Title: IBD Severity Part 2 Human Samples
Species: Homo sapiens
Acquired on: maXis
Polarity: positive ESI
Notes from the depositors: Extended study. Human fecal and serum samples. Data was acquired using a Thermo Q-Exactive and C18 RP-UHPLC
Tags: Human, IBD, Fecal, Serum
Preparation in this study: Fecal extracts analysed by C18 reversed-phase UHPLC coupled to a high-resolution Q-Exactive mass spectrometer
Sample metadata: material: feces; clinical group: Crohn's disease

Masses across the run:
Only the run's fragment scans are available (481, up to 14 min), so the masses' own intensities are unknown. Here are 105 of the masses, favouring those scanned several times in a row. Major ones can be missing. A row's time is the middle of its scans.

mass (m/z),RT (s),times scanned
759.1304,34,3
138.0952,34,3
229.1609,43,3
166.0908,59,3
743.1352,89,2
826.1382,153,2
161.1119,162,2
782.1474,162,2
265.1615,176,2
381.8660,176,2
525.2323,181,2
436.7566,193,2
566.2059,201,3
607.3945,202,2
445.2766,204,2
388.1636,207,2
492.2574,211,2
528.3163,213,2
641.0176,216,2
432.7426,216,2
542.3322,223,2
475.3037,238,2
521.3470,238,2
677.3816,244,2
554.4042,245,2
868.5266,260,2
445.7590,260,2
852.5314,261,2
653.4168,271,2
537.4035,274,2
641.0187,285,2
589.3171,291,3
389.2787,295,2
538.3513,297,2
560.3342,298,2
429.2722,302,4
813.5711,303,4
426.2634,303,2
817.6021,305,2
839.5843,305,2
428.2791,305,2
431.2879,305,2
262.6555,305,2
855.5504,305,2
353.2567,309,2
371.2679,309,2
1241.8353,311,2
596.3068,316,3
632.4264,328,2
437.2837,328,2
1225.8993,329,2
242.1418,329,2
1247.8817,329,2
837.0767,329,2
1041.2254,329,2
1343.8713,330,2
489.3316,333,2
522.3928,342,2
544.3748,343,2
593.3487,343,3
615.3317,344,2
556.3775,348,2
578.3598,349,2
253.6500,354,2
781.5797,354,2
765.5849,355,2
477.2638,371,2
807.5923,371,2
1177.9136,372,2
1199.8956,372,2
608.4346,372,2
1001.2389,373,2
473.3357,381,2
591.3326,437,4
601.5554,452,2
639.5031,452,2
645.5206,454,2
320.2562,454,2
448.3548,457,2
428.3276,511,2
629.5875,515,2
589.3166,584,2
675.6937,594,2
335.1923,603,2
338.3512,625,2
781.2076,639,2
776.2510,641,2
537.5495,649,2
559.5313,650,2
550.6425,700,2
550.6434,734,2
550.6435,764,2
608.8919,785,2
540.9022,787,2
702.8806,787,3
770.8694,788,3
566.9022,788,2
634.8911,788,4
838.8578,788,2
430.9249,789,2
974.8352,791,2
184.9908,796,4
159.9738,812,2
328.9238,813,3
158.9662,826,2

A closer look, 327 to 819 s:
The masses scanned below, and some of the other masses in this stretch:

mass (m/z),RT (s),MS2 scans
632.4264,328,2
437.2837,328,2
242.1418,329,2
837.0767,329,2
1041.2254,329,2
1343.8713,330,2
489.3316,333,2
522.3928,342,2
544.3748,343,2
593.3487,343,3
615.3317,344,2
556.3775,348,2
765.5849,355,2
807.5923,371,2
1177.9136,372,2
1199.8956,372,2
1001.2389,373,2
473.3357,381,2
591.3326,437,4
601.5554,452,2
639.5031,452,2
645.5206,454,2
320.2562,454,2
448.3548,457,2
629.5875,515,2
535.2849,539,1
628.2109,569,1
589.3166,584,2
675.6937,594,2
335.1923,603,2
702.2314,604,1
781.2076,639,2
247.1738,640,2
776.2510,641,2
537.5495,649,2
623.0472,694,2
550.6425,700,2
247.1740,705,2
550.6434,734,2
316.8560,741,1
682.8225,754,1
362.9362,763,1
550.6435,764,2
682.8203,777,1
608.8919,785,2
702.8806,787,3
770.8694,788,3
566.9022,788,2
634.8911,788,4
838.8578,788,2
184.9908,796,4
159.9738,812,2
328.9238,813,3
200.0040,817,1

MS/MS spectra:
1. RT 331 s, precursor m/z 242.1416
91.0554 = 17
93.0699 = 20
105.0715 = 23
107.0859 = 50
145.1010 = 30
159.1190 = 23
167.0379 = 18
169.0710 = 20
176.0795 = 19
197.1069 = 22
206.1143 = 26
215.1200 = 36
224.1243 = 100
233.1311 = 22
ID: Best ion formula, uncertain: C12H20NO4+. A better scan would help confirm this. Estimated probability 0.69.
Peaks:
- 91.0554 = C7H7+ loss of C5H13NO4
- 93.0699 = C7H9+ loss of C5H11NO4
- 107.0859 = C8H11+ loss of C4H9NO4
- 145.1010 = C11H13+
- 206.1143 = C12H16NO2+ loss of 2 H2O
- 224.1243 = C12H18NO3+ loss of H2O

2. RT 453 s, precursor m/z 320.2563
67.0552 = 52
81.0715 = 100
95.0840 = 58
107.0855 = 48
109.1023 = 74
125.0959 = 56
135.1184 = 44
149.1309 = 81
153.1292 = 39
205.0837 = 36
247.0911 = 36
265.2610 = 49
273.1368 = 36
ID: Best ion formula, uncertain: C20H34NO2+. Estimated probability 0.90.
Peaks:
- 67.0552 = C5H7+
- 95.0840 = C7H11+
- 107.0855 = C8H11+
- 109.1023 = C8H13+
- 125.0959 = C8H13O+ loss of C12H21NO
- 149.1309 = C11H17+ loss of C9H17NO2

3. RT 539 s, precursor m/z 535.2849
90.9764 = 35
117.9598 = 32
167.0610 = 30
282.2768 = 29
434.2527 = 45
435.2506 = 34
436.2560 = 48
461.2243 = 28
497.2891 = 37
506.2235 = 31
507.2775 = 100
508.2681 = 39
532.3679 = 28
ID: Likely siloxane background ion. A better scan would help confirm this. Estimated probability 0.93.

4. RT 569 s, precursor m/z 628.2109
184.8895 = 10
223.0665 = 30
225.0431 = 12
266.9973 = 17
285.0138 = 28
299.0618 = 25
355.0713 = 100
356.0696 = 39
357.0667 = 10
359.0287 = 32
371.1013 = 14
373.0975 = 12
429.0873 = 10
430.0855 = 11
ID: Likely siloxane background ion. A better scan would help confirm this. Estimated probability 0.88.

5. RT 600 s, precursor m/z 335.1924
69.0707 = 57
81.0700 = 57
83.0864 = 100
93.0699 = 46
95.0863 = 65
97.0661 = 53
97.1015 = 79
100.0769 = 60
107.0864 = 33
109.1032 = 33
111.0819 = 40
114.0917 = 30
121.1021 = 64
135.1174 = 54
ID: Best ion formula, uncertain: C13H27N4O6+. The call may need more than this one scan. Estimated probability 0.64.
Peaks:
- 69.0707 = C5H9+
- 81.0700 = C6H9+
- 83.0864 = C6H11+
- 93.0699 = C7H9+
- 95.0863 = C7H11+
- 97.0661 = C6H9O+
- 97.1015 = C7H13+
- 100.0769 = C5H10NO+
- 107.0864 = C8H11+
- 114.0917 = C6H12NO+
- 121.1021 = C9H13+
- 135.1174 = C10H15+

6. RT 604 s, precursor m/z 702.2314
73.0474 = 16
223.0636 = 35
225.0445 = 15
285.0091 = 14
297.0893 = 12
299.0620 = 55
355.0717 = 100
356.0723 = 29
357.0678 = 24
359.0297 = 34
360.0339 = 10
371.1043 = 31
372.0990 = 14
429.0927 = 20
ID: Likely siloxane background ion. Estimated probability 0.95.

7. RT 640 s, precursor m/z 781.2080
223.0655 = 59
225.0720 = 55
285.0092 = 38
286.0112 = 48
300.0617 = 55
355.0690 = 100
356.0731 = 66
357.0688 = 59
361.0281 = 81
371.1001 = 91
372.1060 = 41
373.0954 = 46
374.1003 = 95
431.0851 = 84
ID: Likely siloxane background ion. A better scan would help confirm this. Estimated probability 0.93.

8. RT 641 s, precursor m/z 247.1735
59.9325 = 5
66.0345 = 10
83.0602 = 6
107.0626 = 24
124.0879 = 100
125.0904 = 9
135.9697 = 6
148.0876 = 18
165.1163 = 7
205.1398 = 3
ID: Best ion formula, uncertain: C16H23O2+. Estimated probability 0.54.

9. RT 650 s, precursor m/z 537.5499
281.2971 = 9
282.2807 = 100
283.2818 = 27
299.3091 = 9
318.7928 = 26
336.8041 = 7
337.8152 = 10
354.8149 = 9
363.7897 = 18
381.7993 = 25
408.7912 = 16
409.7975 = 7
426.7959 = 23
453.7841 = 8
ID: Likely inorganic or metal-containing ion. A better scan would help confirm this. Estimated probability 0.64.

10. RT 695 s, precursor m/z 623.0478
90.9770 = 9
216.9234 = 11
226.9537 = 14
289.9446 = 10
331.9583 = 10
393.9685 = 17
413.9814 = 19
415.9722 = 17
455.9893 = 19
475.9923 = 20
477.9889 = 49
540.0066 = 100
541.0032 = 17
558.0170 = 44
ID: Likely inorganic or metal-containing ion. A better scan would help confirm this. Estimated probability 0.77.

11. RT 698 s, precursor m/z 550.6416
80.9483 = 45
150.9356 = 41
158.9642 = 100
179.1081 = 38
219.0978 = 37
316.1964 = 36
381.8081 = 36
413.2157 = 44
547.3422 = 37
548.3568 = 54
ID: Likely inorganic or metal-containing ion. A better scan would help confirm this. Estimated probability 0.72.

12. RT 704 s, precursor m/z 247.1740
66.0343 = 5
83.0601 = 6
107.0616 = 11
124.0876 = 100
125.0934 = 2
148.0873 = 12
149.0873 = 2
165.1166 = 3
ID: Best ion formula, uncertain: C16H23O2+. Estimated probability 0.54.

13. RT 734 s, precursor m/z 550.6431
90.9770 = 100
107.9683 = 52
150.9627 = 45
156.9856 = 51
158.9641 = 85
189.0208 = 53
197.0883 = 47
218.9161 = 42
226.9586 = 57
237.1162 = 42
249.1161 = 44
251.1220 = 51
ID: Likely inorganic or metal-containing ion. A better scan would help confirm this. Estimated probability 0.73.

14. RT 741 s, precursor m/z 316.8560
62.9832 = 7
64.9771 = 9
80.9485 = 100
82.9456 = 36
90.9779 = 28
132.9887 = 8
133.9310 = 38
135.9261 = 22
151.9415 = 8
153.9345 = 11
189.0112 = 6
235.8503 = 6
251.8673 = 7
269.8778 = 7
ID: Likely inorganic or metal-containing ion. Estimated probability 0.80.

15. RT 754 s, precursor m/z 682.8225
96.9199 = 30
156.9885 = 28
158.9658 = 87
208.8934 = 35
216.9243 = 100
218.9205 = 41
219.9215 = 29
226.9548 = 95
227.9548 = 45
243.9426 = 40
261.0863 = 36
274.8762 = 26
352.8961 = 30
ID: Likely inorganic or metal-containing ion. A better scan would help confirm this. Estimated probability 0.64.

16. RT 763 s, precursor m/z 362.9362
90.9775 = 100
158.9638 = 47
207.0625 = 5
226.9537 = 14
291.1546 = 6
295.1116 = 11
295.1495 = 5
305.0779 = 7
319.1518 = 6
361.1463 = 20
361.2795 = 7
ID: Likely inorganic or metal-containing ion. Estimated probability 0.80.

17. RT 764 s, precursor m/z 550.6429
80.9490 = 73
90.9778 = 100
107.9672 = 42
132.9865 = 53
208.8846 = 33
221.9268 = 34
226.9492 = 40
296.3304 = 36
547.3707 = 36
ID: Likely inorganic or metal-containing ion. Estimated probability 0.80.

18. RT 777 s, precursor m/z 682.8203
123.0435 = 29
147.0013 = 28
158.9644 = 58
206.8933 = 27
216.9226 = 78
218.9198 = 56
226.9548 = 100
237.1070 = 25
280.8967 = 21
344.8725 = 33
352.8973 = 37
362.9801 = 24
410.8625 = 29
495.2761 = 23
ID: Likely inorganic or metal-containing ion. Estimated probability 0.80.

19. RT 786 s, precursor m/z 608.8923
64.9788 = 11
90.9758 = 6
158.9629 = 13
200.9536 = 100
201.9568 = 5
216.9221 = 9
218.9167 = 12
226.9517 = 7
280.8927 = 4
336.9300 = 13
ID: Likely inorganic or metal-containing ion. Estimated probability 0.80.

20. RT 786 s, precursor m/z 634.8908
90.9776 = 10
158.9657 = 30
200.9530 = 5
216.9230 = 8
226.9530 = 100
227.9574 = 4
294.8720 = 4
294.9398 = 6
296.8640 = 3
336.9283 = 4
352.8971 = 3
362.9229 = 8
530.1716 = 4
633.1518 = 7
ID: Likely inorganic or metal-containing ion. Estimated probability 0.80.

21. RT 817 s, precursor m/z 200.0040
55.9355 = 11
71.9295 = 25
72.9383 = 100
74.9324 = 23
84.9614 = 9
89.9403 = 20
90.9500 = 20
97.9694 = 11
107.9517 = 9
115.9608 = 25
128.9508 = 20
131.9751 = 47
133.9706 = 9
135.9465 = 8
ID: Likely inorganic or metal-containing ion. Estimated probability 0.80.

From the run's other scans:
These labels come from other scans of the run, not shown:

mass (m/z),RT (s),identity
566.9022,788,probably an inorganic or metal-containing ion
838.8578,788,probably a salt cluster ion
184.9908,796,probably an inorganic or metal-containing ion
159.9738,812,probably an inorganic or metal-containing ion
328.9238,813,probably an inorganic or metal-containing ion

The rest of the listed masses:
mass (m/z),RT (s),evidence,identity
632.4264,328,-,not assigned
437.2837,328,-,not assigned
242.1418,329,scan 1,tentatively C12H20NO4+
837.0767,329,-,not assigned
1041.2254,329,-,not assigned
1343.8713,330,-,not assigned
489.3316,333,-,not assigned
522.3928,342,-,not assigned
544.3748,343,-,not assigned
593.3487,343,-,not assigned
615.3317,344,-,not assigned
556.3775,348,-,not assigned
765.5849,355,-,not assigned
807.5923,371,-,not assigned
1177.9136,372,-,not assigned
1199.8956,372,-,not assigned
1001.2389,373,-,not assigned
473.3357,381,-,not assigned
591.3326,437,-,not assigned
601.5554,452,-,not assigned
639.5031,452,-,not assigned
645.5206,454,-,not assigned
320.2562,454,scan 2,tentatively C20H34NO2+
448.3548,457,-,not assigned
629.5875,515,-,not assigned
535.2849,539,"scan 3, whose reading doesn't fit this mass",not assigned
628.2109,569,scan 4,probably a siloxane background ion
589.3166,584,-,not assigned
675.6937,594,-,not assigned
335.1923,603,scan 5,tentatively C13H27N4O6+
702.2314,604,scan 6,probably a siloxane background ion
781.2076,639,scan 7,probably a siloxane background ion
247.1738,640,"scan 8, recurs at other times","tentatively C16H23O2+ (perhaps background, or a peak's tail)"
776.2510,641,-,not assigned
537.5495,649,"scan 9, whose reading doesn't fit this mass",not assigned
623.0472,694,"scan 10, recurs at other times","probably an inorganic or metal-containing ion (perhaps background, or a peak's tail)"
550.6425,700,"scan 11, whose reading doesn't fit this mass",not assigned
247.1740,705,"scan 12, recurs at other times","tentatively C16H23O2+ (perhaps background, or a peak's tail)"
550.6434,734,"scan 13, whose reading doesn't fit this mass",not assigned
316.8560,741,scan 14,probably an inorganic or metal-containing ion
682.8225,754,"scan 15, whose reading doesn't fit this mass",not assigned
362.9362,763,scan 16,probably an inorganic or metal-containing ion
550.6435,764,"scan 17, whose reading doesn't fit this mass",not assigned
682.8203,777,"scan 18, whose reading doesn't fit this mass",not assigned
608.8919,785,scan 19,probably an inorganic or metal-containing ion
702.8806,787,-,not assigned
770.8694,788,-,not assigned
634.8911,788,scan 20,probably an inorganic or metal-containing ion
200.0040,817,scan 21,probably an inorganic or metal-containing ion